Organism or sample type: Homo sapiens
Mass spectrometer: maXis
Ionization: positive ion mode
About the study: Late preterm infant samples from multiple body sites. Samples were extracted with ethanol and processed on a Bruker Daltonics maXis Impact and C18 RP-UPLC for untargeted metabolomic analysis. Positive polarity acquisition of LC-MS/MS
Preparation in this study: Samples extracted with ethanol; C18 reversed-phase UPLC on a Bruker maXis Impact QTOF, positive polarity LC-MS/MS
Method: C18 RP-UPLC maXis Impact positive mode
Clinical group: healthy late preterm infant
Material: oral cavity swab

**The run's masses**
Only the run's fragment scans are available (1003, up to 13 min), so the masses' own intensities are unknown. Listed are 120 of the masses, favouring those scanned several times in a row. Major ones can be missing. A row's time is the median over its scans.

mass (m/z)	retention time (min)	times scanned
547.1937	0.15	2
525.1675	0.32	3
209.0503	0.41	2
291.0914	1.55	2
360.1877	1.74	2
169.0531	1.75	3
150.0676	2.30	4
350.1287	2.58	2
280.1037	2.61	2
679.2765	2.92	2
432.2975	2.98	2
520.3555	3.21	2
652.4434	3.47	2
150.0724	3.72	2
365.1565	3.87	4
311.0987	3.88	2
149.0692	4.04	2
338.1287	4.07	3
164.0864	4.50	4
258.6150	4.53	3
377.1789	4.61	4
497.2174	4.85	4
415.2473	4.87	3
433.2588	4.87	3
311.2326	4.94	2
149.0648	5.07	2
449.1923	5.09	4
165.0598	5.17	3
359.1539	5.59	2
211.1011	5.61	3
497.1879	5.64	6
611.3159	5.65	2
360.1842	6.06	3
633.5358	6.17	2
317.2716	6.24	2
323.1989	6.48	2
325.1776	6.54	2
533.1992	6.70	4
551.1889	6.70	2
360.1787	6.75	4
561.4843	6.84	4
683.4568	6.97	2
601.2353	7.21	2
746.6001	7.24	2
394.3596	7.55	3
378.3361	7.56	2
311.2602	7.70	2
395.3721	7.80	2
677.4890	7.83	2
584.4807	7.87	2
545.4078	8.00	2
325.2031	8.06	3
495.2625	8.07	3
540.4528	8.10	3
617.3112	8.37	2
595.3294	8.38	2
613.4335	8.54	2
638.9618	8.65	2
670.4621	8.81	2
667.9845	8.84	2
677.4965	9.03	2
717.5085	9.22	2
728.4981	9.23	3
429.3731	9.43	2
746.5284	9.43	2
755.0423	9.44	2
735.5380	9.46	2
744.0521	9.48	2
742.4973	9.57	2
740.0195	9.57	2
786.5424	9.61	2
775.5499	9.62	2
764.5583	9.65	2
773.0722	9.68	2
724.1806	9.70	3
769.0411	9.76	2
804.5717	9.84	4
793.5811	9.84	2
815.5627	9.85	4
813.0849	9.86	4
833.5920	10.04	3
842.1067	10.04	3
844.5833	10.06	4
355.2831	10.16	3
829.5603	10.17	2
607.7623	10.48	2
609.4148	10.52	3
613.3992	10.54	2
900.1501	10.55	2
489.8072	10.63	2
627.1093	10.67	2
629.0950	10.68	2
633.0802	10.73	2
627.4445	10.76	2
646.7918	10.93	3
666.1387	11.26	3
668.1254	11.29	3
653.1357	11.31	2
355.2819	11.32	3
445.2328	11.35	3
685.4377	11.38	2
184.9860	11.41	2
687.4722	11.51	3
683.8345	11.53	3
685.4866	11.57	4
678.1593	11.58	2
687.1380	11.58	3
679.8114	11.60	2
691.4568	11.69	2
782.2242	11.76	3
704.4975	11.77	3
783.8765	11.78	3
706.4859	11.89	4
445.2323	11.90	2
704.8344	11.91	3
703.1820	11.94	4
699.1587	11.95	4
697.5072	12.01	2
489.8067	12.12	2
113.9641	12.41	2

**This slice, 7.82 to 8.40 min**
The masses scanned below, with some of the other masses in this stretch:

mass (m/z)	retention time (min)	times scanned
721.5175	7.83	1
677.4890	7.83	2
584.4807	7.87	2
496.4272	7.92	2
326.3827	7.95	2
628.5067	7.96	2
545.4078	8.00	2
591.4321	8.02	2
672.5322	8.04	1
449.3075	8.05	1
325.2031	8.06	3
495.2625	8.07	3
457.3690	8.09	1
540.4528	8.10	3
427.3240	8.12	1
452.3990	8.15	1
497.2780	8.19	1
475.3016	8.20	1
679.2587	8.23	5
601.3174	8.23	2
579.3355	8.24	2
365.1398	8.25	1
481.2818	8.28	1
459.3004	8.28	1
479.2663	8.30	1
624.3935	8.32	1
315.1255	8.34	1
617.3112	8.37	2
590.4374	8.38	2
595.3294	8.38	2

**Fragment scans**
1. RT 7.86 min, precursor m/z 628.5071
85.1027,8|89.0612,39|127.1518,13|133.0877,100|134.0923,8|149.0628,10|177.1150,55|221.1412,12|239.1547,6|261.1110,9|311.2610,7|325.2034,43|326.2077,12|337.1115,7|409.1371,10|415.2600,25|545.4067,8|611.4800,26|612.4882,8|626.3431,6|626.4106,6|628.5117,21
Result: Best ion formula, uncertain: C32H70NO10+. This scan alone may not settle the call.
Fragment ions: 85.1027 C6H13+; 89.0612 C4H9O2+; 133.0877 C6H13O3+; 325.2034 C18H29O5+; 611.4800 C32H67O10+ (loss of NH3)

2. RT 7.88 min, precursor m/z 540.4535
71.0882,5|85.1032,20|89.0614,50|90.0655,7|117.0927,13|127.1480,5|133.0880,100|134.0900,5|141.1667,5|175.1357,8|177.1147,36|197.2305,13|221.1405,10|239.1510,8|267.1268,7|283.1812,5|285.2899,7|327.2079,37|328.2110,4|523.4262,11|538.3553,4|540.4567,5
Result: Best ion formula, uncertain: C28H62NO8+. This scan alone may not settle the call.
Fragment ions: 85.1032 C6H13+; 117.0927 C6H13O2+; 127.1480 C9H19+; 239.1510 C10H23O6+; 523.4262 C28H59O8+ (loss of NH3)

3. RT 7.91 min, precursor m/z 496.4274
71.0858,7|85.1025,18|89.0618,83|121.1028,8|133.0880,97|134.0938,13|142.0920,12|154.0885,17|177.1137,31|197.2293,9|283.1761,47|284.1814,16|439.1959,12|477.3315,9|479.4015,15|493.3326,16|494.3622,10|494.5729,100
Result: Best ion formula, uncertain: C26H58NO7+. This scan alone may not settle the call.

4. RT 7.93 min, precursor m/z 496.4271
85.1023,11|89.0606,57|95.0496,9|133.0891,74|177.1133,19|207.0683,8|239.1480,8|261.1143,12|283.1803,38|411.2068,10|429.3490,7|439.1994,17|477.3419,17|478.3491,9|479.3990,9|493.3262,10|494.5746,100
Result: Best ion formula, uncertain: C26H58NO7+. This scan alone may not settle the call.

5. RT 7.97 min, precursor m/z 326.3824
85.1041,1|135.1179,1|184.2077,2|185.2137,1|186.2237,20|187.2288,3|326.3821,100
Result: [M]+ of C22H48N; a weak lead is Didecyl-dimethylammonium, CCCCCCCCCC[N+](C)(C)CCCCCCCCCC or something close to it. This scan alone may not settle the call.
Chance of each structure for C22H48N [M]+: Didecyl-dimethylammonium, CCCCCCCCCC[N+](C)(C)CCCCCCCCCC 39%; none of these 61%
Fragment ions: 184.2077 C12H26N+; 186.2237 C12H28N+; 326.3821 C22H48N+ (precursor)

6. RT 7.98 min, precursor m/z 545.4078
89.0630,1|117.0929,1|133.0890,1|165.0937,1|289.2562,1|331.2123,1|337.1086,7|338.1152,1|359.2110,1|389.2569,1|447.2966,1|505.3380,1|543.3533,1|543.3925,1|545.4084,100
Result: Best ion formula, uncertain: C28H58NaO8+. Another ion of the same compound would help confirm this.

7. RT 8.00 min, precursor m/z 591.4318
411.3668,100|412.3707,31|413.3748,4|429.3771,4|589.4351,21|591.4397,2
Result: Best ion formula, uncertain: C35H59O7+. This scan alone may not settle the call.
Chance of each structure for C35H58O7 [M+H]+: CCC(CCC(C)C1CCC2C3C(=O)C=C4CC(OC5OC(CO)C(O)C(O)C5O)CCC4(C)C3CCC12C)C(C)C 18%; none of these 82%
Fragment ions: 411.3668 C29H47O+; 429.3771 C29H49O2+

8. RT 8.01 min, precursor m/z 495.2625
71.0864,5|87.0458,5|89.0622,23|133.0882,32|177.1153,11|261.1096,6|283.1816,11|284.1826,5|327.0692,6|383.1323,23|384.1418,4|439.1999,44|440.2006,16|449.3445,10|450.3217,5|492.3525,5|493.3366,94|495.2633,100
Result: Best ion formula, uncertain: C30H40O4P+. This scan alone may not settle the call.

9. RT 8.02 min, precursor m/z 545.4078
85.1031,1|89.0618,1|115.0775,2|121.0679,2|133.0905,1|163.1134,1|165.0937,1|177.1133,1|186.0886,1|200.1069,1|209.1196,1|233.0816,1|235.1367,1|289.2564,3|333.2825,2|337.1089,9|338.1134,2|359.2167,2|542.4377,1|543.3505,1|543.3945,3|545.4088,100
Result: Best ion formula, uncertain: C28H58NaO8+. Another ion of the same compound would help confirm this.

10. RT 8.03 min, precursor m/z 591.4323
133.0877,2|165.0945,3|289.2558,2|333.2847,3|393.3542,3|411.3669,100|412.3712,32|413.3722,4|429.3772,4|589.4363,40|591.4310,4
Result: Ion C35H59O7+, likely [M+H]+ of C35H58O7; structure open. This scan alone may not settle the call.
Chance of each structure for C35H58O7 [M+H]+: CCC(CCC(C)C1CCC2C3C(=O)C=C4CC(OC5OC(CO)C(O)C(O)C5O)CCC4(C)C3CCC12C)C(C)C 34%; none of these 66%
Fragment ions: 411.3669 C29H47O+; 429.3772 C29H49O2+; 591.4310 C35H59O7+ (precursor)

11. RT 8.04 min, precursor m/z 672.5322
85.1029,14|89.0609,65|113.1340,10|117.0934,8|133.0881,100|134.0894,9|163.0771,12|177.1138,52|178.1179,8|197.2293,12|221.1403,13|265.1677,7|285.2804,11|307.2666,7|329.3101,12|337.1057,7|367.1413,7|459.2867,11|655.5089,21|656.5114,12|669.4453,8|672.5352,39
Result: Best ion formula, uncertain: C34H74NO11+. Likely class: Organooxygen compounds. This scan alone may not settle the call.
Fragment ions: 85.1029 C6H13+; 89.0609 C4H9O2+; 113.1340 C8H17+; 163.0771 C10H11O2+; 177.1138 C8H17O4+; 221.1403 C10H21O5+; 285.2804 C18H37O2+; 307.2666 C20H35O2+

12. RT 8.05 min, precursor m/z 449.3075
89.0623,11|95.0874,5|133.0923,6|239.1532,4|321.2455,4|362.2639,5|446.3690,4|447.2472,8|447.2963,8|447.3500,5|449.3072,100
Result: Best ion formula, uncertain: C28H42NaO3+. Another ion of the same compound would help confirm this.

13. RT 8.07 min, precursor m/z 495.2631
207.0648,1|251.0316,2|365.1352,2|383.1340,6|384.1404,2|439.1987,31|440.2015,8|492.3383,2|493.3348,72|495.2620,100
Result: Best ion formula, uncertain: C30H40O4P+. This scan alone may not settle the call.

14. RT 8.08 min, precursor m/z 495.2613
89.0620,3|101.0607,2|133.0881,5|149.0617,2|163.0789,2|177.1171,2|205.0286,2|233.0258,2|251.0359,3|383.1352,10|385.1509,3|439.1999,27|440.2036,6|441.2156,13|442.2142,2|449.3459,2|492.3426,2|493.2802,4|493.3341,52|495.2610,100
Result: Best ion formula, uncertain: C30H40O4P+. This scan alone may not settle the call.

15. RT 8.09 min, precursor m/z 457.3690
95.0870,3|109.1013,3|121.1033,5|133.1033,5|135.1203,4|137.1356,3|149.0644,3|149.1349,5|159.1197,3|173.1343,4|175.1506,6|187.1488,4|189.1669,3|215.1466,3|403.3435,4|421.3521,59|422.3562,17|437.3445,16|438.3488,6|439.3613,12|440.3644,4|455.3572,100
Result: Precursor loses H2O to 439.3613. Small ions: 121.1033 C9H13+. Ranked ion formulas (unconfirmed): C27H53O3S+ 0.11. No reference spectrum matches.

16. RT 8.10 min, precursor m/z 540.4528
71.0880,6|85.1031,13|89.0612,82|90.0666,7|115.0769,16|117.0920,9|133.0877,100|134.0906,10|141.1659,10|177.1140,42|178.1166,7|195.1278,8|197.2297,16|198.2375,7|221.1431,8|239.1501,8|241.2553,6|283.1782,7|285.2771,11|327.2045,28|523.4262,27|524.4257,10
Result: [M+NH4]+ of C28H58O8; a weak lead is CCCCCCCCCCCCCCOCCOCCOCCOCCOCCOCCOCCO or something close to it. Likely class: Organooxygen compounds. This scan alone may not settle the call.
Fragment ions: 85.1031 C6H13+; 115.0769 C6H11O2+; 117.0920 C6H13O2+; 141.1659 C10H21+; 239.1501 C10H23O6+; 241.2553 C16H33O+; 285.2771 C18H37O2+; 327.2045 C14H31O8+; 523.4262 C28H59O8+ (loss of NH3)

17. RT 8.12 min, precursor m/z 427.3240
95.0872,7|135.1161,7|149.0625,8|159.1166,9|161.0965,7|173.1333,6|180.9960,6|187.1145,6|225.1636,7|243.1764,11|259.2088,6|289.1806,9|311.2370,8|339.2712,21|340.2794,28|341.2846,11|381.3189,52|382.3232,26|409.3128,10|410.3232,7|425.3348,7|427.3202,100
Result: Ion C28H43O3+, likely [M+H]+ of C28H42O3; structure open. This scan alone may not settle the call.
Chance of each structure for C28H42O3 [M+H]+: CC1(C)CCCC2(C)C1CCC1(C)C3CCC4(C)CCC(C(=O)O)CC4C3=CC(=O)C12 28%; none of these 72%
Fragment ions: 95.0872 C7H11+; 135.1161 C10H15+; 159.1166 C12H15+; 161.0965 C11H13O+; 173.1333 C13H17+; 225.1636 C17H21+; 243.1764 C17H23O+; 259.2088 C18H27O+; 289.1806 C18H25O3+; 311.2370 C22H31O+; 339.2712 C24H35O+ (loss of C4H8O2); 381.3189 C27H41O+ (loss of CH2O2); 409.3128 C28H41O2+ (loss of H2O); 427.3202 C28H43O3+ (precursor)

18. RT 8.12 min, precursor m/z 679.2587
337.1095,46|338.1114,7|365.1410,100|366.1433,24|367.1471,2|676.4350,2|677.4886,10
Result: Ranked ion formulas (unconfirmed): C33H43O15+ 0.47. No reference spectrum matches.

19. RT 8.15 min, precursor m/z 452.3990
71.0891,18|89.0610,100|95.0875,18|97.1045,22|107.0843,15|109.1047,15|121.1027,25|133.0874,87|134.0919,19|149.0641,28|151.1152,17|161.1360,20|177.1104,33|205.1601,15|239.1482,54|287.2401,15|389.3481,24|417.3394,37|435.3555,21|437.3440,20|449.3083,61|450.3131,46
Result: Best ion formula, uncertain: C24H54NO6+. This scan alone may not settle the call.
Fragment ions: 95.0875 C7H11+; 107.0843 C8H11+; 121.1027 C9H13+; 205.1601 C14H21O+; 239.1482 C10H23O6+

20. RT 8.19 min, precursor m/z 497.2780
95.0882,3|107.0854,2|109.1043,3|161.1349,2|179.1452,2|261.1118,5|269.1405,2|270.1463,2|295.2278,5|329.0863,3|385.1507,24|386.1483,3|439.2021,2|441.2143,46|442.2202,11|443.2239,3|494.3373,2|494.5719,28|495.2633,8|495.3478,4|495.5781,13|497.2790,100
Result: Tentatively bis(2,4-ditert-butylphenyl) hydrogen phosphate, CC(C)(C)c1ccc(OP(=O)(O)Oc2ccc(C(C)(C)C)cc2C(C)(C)C)c(C(C)(C)C)c1 (C28H43O4P, [M+Na]+). Likely class: Organic phosphoric acids and derivatives. Another ion of the same compound would help confirm this.
Fragment ions: 107.0854 C8H11+; 179.1452 C12H19O+; 385.1507 C20H27NaO4P+; 439.2021 C24H33NaO4P+ (loss of C4H10); 441.2143 C24H35NaO4P+ (loss of C4H8); 497.2790 C28H43NaO4P+ (precursor)

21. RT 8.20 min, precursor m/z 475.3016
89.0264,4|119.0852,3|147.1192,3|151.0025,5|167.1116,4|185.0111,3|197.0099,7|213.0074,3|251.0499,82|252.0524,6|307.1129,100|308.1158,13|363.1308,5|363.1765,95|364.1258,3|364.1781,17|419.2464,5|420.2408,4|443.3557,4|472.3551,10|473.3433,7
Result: Ion C28H44O4P+, likely [M+H]+ of C28H43O4P; structure open. Likely class: Organic phosphoric acids and derivatives.
Fragment ions: 307.1129 C16H20O4P+; 363.1765 C20H28O4P+

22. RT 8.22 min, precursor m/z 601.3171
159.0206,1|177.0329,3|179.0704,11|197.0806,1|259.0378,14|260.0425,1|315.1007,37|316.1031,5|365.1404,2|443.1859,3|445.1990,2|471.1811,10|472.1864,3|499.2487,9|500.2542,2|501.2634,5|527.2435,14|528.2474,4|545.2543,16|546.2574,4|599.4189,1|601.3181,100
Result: Ion C28H51NaO10P+, likely [M+Na]+ of C28H51O10P; structure open. This scan alone may not settle the call.
Fragment ions: 179.0704 C10H11O3+; 471.1811 C20H33NaO9P+; 527.2435 C24H41NaO9P+ (loss of C4H10O); 545.2543 C24H43NaO10P+ (loss of C4H8); 601.3181 C28H51NaO10P+ (precursor)

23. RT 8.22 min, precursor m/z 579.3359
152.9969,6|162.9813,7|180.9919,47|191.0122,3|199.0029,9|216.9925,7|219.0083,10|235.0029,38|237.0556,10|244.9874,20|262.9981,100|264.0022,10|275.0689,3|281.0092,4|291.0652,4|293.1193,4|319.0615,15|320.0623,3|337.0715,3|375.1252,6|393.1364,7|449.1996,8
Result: Elutes with scan 22, and the two masses fit one molecule, C28H51O10P, as [M+Na]+ there and [M+H]+ here. That would make the ion C28H52O10P+.

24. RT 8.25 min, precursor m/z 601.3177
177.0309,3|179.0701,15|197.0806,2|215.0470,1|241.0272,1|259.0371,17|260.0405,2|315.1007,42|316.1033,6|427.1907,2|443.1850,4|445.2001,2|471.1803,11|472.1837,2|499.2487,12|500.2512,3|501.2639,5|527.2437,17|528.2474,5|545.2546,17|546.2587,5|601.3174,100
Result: Ion C28H51NaO10P+, likely [M+Na]+ of C28H51O10P; structure open. This scan alone may not settle the call.
Fragment ions: 471.1803 C20H33NaO9P+; 527.2437 C24H41NaO9P+ (loss of C4H10O); 545.2546 C24H43NaO10P+ (loss of C4H8); 601.3174 C28H51NaO10P+ (precursor)

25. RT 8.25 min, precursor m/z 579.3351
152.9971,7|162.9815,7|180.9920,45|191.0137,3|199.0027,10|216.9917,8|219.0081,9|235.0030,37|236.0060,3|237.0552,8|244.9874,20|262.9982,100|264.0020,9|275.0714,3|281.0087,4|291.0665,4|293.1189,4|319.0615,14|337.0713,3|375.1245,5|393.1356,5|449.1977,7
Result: Comes out with scan 22, and the two masses fit one molecule, C28H51O10P, as [M+Na]+ there and [M+H]+ here. The ion is then C28H52O10P+.

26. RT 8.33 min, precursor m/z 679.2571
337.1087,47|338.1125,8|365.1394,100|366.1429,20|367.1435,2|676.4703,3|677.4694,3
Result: Ranked ion formulas (unconfirmed): C33H43O15+ 0.27; C31H44NaO15+ 0.10. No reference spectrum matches.

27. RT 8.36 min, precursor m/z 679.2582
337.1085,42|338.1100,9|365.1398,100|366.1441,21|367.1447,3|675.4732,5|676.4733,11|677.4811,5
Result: Ranked ion formulas (unconfirmed): C33H43O15+ 0.31. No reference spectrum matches.

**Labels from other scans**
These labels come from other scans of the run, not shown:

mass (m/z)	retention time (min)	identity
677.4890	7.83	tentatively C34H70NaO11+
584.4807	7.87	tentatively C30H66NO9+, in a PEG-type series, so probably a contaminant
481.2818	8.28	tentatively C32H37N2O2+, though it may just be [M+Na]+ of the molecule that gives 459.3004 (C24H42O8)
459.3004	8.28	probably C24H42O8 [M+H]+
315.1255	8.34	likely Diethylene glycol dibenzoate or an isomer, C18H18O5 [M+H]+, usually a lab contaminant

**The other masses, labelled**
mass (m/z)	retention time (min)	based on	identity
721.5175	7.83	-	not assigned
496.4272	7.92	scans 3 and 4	tentatively C26H58NO7+, in a PEG-type series, so probably a contaminant
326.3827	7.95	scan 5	tentatively Didecyl-dimethylammonium or an isomer, C22H48N [M]+, usually a lab contaminant
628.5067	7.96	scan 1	tentatively C32H70NO10+, in a PEG-type series, so probably a contaminant
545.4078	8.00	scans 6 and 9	tentatively C28H58NaO8+
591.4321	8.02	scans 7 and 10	probably C35H58O7 [M+H]+
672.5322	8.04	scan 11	tentatively C34H74NO11+, in a PEG-type series, so probably a contaminant
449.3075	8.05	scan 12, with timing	probably [M+Na]+ of the molecule that gives 427.3240 (C28H42O3)
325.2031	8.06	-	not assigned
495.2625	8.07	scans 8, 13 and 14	tentatively C30H40O4P+
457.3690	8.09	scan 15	not assigned
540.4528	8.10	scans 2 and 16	tentatively CCCCCCCCCCCCCCOCCOCCOCCOCCOCCOCCOCCO or an isomer, C28H58O8 [M+NH4]+, usually a lab contaminant
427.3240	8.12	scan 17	probably C28H42O3 [M+H]+
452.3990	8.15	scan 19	tentatively C24H54NO6+, in a PEG-type series, so probably a contaminant
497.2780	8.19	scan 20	tentatively bis(2,4-ditert-butylphenyl) hydrogen phosphate, C28H43O4P [M+Na]+, usually a lab contaminant
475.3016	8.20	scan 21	probably C28H43O4P [M+H]+
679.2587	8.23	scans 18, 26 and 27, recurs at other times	not assigned (perhaps background, or a peak's tail)
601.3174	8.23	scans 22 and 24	probably C28H51O10P [M+Na]+
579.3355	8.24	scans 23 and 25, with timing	probably [M+H]+ of the molecule that gives 601.3174 (C28H51O10P)
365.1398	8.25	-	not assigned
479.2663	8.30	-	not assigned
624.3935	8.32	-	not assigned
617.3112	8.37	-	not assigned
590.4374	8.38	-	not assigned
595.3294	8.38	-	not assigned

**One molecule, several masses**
- At 8.12 min, 2 masses probably come from one molecule, C28H42O3: 427.3240 [M+H]+ and 449.3075 [M+Na]+.
- At 8.23 min, 2 masses probably come from one molecule, C28H51O10P: 601.3174 [M+Na]+ and 579.3355 [M+H]+.